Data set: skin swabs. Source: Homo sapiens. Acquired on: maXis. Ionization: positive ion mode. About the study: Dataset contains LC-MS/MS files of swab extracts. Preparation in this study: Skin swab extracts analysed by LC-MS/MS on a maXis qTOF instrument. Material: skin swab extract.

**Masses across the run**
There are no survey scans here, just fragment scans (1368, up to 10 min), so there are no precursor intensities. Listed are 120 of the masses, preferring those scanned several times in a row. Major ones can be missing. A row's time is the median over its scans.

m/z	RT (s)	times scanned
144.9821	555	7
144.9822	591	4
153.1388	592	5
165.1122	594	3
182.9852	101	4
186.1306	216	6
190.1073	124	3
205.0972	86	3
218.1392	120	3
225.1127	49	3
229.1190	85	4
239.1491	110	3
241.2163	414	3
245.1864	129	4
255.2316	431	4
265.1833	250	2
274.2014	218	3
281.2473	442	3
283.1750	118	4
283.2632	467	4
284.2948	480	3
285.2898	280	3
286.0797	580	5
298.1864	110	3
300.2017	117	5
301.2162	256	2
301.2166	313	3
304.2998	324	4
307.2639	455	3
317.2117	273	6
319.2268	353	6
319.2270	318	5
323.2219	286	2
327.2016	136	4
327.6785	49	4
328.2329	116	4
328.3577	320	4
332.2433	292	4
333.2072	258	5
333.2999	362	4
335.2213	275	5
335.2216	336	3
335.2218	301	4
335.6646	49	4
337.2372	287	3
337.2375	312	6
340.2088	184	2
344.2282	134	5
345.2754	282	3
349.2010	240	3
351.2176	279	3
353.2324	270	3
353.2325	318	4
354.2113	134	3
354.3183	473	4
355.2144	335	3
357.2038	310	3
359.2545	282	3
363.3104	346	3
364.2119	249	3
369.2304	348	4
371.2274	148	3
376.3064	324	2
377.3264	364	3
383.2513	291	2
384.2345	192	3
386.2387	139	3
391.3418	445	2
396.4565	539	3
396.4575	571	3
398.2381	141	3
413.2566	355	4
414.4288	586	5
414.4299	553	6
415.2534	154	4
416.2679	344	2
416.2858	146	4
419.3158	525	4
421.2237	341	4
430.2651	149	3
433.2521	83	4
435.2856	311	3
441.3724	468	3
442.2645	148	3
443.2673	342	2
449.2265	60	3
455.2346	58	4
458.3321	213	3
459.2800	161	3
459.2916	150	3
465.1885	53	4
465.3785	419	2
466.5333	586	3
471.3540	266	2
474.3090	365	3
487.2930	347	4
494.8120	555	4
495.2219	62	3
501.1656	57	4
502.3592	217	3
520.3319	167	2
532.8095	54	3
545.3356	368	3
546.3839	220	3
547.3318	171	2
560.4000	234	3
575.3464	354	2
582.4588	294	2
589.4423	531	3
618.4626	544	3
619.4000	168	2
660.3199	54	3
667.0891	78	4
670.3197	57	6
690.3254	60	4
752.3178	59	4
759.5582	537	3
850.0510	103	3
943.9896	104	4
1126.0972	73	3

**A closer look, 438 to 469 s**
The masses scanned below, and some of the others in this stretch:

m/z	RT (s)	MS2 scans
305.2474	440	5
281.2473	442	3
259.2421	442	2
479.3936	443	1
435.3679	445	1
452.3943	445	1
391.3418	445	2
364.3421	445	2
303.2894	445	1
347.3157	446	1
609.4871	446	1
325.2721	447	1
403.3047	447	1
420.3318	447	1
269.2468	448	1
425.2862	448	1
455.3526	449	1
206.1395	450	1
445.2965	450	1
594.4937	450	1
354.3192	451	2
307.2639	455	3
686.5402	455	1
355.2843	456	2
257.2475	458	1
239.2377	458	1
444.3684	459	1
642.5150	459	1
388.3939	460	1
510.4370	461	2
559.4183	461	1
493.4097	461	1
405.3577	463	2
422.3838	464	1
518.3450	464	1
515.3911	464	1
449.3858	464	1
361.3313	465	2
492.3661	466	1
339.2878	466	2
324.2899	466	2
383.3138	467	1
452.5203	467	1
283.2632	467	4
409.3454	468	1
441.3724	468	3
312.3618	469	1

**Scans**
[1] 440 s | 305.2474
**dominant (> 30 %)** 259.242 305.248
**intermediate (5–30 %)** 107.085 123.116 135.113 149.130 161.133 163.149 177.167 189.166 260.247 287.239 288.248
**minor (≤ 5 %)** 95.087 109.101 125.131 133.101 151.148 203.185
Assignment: Ion C20H33O2+, likely [M+H]+ of C20H32O2; structure open.
Structure candidates for C20H32O2 [M+H]+, most likely first:
  0.23 8-Abietenic acid, CC(C)C1CCC2=C(CCC3C(C)(C(=O)O)CCCC23C)C1
  0.07 Dihydroisopimaric acid, CCC1(C)CCC2C(=CCC3C(C)(C(=O)O)CCCC23C)C1
  0.70 other
Peak assignments:
  95.087 C7H11+
  107.085 C8H11+ (C12H22O2 lost)
  109.101 C8H13+ (C12H20O2 lost)
  123.116 C9H15+ (C11H18O2 lost)
  125.131 C9H17+ (C11H16O2 lost)
  133.101 C10H13+ (C10H20O2 lost)
  151.148 C11H19+ (C9H14O2 lost)
  161.133 C12H17+ (C8H16O2 lost)
  163.149 C12H19+ (C8H14O2 lost)
  189.166 C14H21+ (C6H12O2 lost)
  259.242 C19H31+ (CH2O2 lost)
  287.239 C20H31O+ (H2O lost)
  305.248 precursor

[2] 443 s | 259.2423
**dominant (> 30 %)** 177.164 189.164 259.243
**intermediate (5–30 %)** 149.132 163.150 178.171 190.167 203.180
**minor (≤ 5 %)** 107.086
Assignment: The ion is C19H31+.
Structure candidates, most likely first:
  0.08 5alpha-Androstan-3beta-ol, CC12CCCC1C1CCC3CC(O)CCC3(C)C1CC2 as [M+H-H2O]+
  0.05 CCCC=CC=C(C)C=CC1=C(C)CCCC1(C)C as [M+H]+
  0.87 other
Peak assignments:
  107.086 C8H11+ (C11H20 lost)
  149.132 C11H17+ (C8H14 lost)
  163.150 C12H19+ (C7H12 lost)
  177.164 C13H21+ (C6H10 lost)
  189.164 C14H21+ (C5H10 lost)
  203.180 C15H23+ (C4H8 lost)
  259.243 precursor

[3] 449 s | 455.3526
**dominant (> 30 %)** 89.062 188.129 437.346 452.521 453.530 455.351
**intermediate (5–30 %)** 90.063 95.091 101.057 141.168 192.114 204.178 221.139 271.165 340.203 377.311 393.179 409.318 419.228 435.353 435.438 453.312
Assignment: Best ion formula, uncertain: C30H47O3+. This scan alone may not settle the call. Much of the strong signal is not assigned to this ion.

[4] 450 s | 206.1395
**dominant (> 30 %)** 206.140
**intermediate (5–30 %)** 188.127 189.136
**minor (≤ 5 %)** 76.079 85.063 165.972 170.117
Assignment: [M+H]+ of C9H19NO4; a weak lead is Dexpanthenol, CC(C)(CO)C(O)C(=O)NCCCO or something close to it.
Structure candidates for C9H19NO4 [M+H]+, most likely first:
  0.32 Dexpanthenol, CC(C)(CO)C(O)C(=O)NCCCO
  0.04 CC(O)CNC(=O)C(O)C(C)(C)CO (in silico)
  0.04 2,4-dihydroxy-N-(3-hydroxypropyl)-2,3-dimethylbutanamide, CC(CO)C(C)(O)C(=O)NCCCO
  0.60 other
Peak assignments:
  170.117 C9H16NO2+ (2 H2O lost)
  188.127 C9H18NO3+ (H2O lost)
  206.140 precursor

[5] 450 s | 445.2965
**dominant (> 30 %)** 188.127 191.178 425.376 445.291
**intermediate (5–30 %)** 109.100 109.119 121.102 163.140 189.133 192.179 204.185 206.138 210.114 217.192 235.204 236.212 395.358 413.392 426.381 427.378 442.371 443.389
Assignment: Small ions: 121.102 C9H13+. Formula: undetermined. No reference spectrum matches.

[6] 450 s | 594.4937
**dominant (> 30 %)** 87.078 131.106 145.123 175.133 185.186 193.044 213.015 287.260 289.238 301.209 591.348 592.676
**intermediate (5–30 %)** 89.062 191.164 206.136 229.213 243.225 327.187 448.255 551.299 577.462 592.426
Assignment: The ion is C32H68NO8+. This scan alone may not settle the call.

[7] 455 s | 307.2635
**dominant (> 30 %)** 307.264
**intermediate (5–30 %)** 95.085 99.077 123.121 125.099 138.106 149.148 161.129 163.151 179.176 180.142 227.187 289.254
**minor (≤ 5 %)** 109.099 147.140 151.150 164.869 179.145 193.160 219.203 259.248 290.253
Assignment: The ion is C20H35O2+.

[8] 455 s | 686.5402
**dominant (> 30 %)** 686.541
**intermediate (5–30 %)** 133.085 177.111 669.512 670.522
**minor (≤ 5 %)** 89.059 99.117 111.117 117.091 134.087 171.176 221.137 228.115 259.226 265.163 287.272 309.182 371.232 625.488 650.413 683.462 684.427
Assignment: Best ion formula, uncertain: C35H76NO11+.
Structure candidates for C35H72O11 [M+NH4]+, most likely first:
  0.20 CCCCCCCCCCCCCCCOCCOCCOCCOCCOCCOCCOCCOCCOCCOCCO
  0.80 other
Peak assignments:
  89.059 C4H9O2+
  99.117 C7H15+
  111.117 C8H15+
  117.091 C6H13O2+
  133.085 C6H13O3+
  171.176 C11H23O+
  177.111 C8H17O4+
  221.137 C10H21O5+
  259.226 C15H31O3+
  265.163 C12H25O6+
  287.272 C21H35+
  309.182 C21H25O2+
  625.488 C33H69O10+ (C2H7NO lost)
  669.512 C35H73O11+ (NH3 lost)
  686.541 precursor

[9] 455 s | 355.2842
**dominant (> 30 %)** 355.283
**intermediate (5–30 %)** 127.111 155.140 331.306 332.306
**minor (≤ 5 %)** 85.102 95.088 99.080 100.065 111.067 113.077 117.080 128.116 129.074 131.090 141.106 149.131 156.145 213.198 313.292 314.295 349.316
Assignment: Small ions: 85.102 C6H13+. Formula: undetermined. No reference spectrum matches.

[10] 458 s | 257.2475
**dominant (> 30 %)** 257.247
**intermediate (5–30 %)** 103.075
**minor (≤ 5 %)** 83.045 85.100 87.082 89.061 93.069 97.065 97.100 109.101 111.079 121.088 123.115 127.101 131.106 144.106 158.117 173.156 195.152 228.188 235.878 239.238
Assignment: Ion C16H33O2+, likely [M+H]+ of C16H32O2; structure open. Likely class: Fatty Acyls.
Structure candidates for C16H32O2 [M+H]+, most likely first:
  0.24 Methyl pentadecanoate, CCCCCCCCCCCCCCC(=O)OC
  0.05 Palmitic acid, CCCCCCCCCCCCCCCC(=O)O
  0.04 9,13-dimethyltetradecanoic acid, CC(C)CCCC(C)CCCCCCCC(=O)O
  0.03 Ethyl myristate, CCCCCCCCCCCCCC(=O)OCC
  0.64 other
Peak assignments:
  85.100 C6H13+ (C10H20O2 lost)
  87.082 C5H11O+ (C11H22O lost)
  93.069 C7H9+
  97.065 C6H9O+
  97.100 C7H13+ (C9H20O2 lost)
  103.075 C5H11O2+ (C11H22 lost)
  109.101 C8H13+
  111.079 C7H11O+
  123.115 C9H15+
  131.106 C7H15O2+ (C9H18 lost)
  239.238 C16H31O+ (H2O lost)
  257.247 precursor

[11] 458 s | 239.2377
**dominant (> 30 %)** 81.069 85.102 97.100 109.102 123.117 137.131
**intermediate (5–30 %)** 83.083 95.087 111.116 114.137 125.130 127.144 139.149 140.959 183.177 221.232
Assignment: Candidate ion formulas, none certain: C16H31O+, score 0.75. Assuming C16H31O+: fragments: 139.149 C10H19+, 137.131 C10H17+, 123.117 C9H15+, 111.116 C8H15+, 109.102 C8H13+, 97.100 C7H13+, 95.087 C7H11+, 85.102 C6H13+, 81.069 C6H9+. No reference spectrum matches.

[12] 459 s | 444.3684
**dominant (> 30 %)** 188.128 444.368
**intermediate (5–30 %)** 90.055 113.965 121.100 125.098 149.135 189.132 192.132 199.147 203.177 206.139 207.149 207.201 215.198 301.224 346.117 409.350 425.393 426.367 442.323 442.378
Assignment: Best ion formula, uncertain: C25H50NO5+.
Peak assignments:
  90.055 C3H8NO2+
  121.100 C9H13+
  125.098 C8H13O+
  188.128 C9H18NO3+
  199.147 C15H19+
  203.177 C15H23+
  206.139 C9H20NO4+
  444.368 precursor

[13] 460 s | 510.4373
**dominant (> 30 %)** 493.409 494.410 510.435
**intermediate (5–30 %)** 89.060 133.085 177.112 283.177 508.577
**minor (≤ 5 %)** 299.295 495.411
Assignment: The ion is C27H60NO7+. Likely class: Organooxygen compounds.
Peak assignments:
  283.177 C12H27O7+
  493.409 C27H57O7+ (NH3 lost)
  510.435 precursor

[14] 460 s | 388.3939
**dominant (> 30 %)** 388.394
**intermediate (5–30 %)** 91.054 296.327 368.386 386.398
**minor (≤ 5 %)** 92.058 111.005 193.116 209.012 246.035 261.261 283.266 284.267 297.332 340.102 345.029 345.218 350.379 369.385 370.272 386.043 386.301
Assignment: Best ion formula, uncertain: C27H50N+.

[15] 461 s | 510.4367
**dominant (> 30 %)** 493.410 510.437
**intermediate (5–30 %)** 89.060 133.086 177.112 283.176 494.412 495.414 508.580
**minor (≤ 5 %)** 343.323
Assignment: [M+NH4]+ of C27H56O7; a weak lead is CCCCCCCCCCCCCCCOCCOCCOCCOCCOCCOCCO or something close to it.
Peak assignments:
  283.176 C12H27O7+
  493.410 C27H57O7+ (NH3 lost)
  510.437 precursor

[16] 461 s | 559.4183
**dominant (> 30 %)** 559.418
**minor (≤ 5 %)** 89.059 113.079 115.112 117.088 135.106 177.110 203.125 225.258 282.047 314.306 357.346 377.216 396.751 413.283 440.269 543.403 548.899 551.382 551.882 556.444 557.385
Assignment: The ion is C29H60NaO8+. Another ion of the same compound would help confirm this.

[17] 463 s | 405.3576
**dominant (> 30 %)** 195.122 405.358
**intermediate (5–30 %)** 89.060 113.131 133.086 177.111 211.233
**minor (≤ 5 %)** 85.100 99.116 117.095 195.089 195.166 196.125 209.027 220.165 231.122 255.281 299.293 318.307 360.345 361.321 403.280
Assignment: [M+H]+ of C23H48O5; a weak lead is 2-[2-[2-(2-pentadecoxyethoxy)ethoxy]ethoxy]ethanol, CCCCCCCCCCCCCCCOCCOCCOCCOCCO or something close to it.
Peak assignments:
  85.100 C6H13+
  99.116 C7H15+
  113.131 C8H17+
  195.122 C8H19O5+
  299.293 C19H39O2+ (C4H10O3 lost)
  405.358 precursor

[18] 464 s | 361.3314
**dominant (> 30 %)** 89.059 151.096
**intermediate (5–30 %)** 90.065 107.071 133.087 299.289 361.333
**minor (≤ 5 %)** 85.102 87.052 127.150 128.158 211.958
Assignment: Best ion formula, uncertain: C21H45O4+. Another ion of the same compound would help confirm this.
Peak assignments:
  85.102 C6H13+
  107.071 C4H11O3+
  151.096 C6H15O4+
  361.333 precursor

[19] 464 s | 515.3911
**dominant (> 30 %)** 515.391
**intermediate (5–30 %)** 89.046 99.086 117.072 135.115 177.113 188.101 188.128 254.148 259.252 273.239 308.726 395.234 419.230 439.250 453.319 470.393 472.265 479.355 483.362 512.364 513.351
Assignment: Appears at about the same time as scan 15, and together they fit one molecule, C27H56O7, as [M+NH4]+ there and [M+Na]+ here. That would make the ion C27H56NaO7+.

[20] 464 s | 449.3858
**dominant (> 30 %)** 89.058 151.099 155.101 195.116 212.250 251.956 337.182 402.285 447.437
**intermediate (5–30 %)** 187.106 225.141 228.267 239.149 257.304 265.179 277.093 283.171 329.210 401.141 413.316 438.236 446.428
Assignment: Best ion formula, uncertain: C25H53O6+. This scan alone may not settle the call. Much of the strong signal is not assigned to this ion.

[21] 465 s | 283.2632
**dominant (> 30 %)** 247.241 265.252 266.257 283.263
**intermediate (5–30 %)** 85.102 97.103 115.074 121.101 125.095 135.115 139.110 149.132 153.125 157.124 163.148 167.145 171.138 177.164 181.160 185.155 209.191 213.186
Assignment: The ion is C18H35O2+.
Peak assignments:
  85.102 C6H13+ (C12H22O2 lost)
  97.103 C7H13+ (C11H22O2 lost)
  115.074 C6H11O2+ (C12H24 lost)
  121.101 C9H13+
  125.095 C8H13O+ (C10H22O lost)
  135.115 C10H15+
  139.110 C9H15O+ (C9H20O lost)
  149.132 C11H17+
  157.124 C9H17O2+ (C9H18 lost)
  171.138 C10H19O2+ (C8H16 lost)
  181.160 C12H21O+ (C6H14O lost)
  185.155 C11H21O2+ (C7H14 lost)
  209.191 C14H25O+ (C4H10O lost)
  213.186 C13H25O2+ (C5H10 lost)
  247.241 C18H31+ (2 H2O lost)
  265.252 C18H33O+ (H2O lost)
  283.263 precursor

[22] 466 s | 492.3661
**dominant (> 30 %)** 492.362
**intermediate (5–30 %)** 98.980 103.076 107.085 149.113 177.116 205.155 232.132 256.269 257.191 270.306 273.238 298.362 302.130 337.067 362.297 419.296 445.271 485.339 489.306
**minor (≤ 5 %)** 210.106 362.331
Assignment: The ion is C27H51NNaO5+. Another ion of the same compound would help confirm this.

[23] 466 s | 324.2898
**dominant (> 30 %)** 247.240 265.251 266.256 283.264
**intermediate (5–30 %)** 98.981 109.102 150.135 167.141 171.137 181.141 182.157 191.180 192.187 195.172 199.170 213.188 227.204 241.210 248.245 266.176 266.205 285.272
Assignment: Best ion formula, uncertain: C20H38NO2+.
Peak assignments:
  109.102 C8H13+
  167.141 C11H19O+ (C9H19NO lost)
  171.137 C10H19O2+ (C10H19N lost)
  191.180 C14H23+ (C6H15NO2 lost)
  195.172 C13H23O+ (C7H15NO lost)
  199.170 C12H23O2+ (C8H15N lost)
  247.240 C18H31+ (C2H7NO2 lost)
  265.251 C18H33O+ (C2H5NO lost)
  283.264 C18H35O2+ (C2H3N lost)

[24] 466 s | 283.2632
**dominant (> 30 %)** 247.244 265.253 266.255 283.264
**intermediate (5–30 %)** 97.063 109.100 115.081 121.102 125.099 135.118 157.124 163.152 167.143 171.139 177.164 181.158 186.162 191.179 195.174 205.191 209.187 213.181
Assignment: Ion C18H35O2+, likely [M+H]+ of C18H34O2; structure open. Likely class: Fatty Acyls.
Peak assignments:
  97.063 C6H9O+ (C12H26O lost)
  109.100 C8H13+ (C10H22O2 lost)
  121.102 C9H13+
  135.118 C10H15+
  157.124 C9H17O2+ (C9H18 lost)
  167.143 C11H19O+ (C7H16O lost)
  171.139 C10H19O2+ (C8H16 lost)
  181.158 C12H21O+ (C6H14O lost)
  195.174 C13H23O+ (C5H12O lost)
  209.187 C14H25O+ (C4H10O lost)
  247.244 C18H31+ (2 H2O lost)
  265.253 C18H33O+ (H2O lost)
  283.264 precursor

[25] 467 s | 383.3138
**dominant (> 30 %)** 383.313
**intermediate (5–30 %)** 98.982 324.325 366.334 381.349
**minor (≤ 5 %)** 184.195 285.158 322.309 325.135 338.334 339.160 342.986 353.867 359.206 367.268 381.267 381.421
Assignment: The ion is C21H44NaO4+. Another ion of the same compound would help confirm this.

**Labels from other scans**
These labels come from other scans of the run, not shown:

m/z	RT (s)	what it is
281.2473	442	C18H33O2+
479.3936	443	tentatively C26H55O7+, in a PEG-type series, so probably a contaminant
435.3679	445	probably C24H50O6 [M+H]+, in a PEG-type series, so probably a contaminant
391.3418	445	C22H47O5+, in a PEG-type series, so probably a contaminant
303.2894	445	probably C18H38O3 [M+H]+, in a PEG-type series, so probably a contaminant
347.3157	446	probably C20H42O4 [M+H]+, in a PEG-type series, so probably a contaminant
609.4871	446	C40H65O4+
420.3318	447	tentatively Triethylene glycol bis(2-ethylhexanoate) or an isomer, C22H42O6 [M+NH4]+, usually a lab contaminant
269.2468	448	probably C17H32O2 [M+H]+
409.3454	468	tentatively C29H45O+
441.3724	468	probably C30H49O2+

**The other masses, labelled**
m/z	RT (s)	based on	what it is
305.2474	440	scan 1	probably C20H32O2 [M+H]+
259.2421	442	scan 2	C19H31+
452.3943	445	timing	probably [M+NH4]+ of the molecule that gives 435.3679 (C24H50O6), in a PEG-type series, so probably a contaminant
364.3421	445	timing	probably [M+NH4]+ of the molecule that gives 347.3157 (C20H42O4), in a PEG-type series, so probably a contaminant
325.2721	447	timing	probably [M+Na]+ of the molecule that gives 303.2894 (C18H38O3), in a PEG-type series, so probably a contaminant
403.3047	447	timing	probably [M+H]+ of the molecule that gives 420.3318 (tentatively Triethylene glycol bis(2-ethylhexanoate) or an isomer), usually a lab contaminant
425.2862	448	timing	probably [M+Na]+ of the molecule that gives 420.3318 (tentatively Triethylene glycol bis(2-ethylhexanoate) or an isomer), usually a lab contaminant
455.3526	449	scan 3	tentatively C30H47O3+ (the spectrum may be mixed)
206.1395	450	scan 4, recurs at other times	tentatively Dexpanthenol or an isomer, C9H19NO4 [M+H]+ (perhaps background, or a peak's tail)
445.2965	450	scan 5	not assigned
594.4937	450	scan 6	probably C32H68NO8+
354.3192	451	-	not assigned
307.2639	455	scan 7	probably C20H35O2+
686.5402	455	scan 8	tentatively C35H76NO11+
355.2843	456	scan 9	not assigned
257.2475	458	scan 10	probably C16H32O2 [M+H]+
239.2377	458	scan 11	not assigned
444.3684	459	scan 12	tentatively C25H50NO5+
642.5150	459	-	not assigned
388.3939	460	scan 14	tentatively C27H50N+
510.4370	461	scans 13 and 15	tentatively CCCCCCCCCCCCCCCOCCOCCOCCOCCOCCOCCO or an isomer, C27H56O7 [M+NH4]+, usually a lab contaminant
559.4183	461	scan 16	probably C29H60NaO8+
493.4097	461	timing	probably [M+H]+ of the molecule that gives 510.4370 (tentatively CCCCCCCCCCCCCCCOCCOCCOCCOCCOCCOCCO or an isomer), usually a lab contaminant
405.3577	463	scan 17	tentatively 2-[2-[2-(2-pentadecoxyethoxy)ethoxy]ethoxy]ethanol or an isomer, C23H48O5 [M+H]+, usually a lab contaminant
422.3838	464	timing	probably [M+NH4]+ of the molecule that gives 405.3577 (C23H48O5), usually a lab contaminant
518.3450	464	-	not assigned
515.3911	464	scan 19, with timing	probably [M+Na]+ of the molecule that gives 510.4370 (tentatively CCCCCCCCCCCCCCCOCCOCCOCCOCCOCCOCCO or an isomer), usually a lab contaminant
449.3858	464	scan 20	tentatively C25H53O6+ (the spectrum may be mixed)
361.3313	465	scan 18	tentatively C21H45O4+
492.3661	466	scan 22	probably C27H51NNaO5+
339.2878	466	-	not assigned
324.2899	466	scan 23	tentatively C20H38NO2+
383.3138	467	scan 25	probably C21H44NaO4+
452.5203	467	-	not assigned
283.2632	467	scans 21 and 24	probably C18H34O2 [M+H]+
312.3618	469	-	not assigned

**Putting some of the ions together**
- At 445 s, 2 masses probably come from one molecule, C24H50O6, in a PEG-type series, so probably a contaminant: 435.3679 [M+H]+ and 452.3943 [M+NH4]+.
- At 445 s, 2 masses probably come from one molecule, C18H38O3, in a PEG-type series, so probably a contaminant: 303.2894 [M+H]+ and 325.2721 [M+Na]+.
- At 446 s, 2 masses probably come from one molecule, C20H42O4, in a PEG-type series, so probably a contaminant: 347.3157 [M+H]+ and 364.3421 [M+NH4]+.
- At 447 s, 3 masses probably come from one molecule, tentatively Triethylene glycol bis(2-ethylhexanoate) or an isomer (C22H42O6), usually a lab contaminant: 420.3318 [M+NH4]+, 403.3047 [M+H]+ and 425.2862 [M+Na]+.
- At 461 s, 3 masses probably come from one molecule, tentatively CCCCCCCCCCCCCCCOCCOCCOCCOCCOCCOCCO or an isomer (C27H56O7), usually a lab contaminant: 510.4370 [M+NH4]+, 493.4097 [M+H]+ and 515.3911 [M+Na]+.
- At 463 s, 2 masses probably come from one molecule, tentatively 2-[2-[2-(2-pentadecoxyethoxy)ethoxy]ethoxy]ethanol or an isomer (C23H48O5), usually a lab contaminant: 405.3577 [M+H]+ and 422.3838 [M+NH4]+.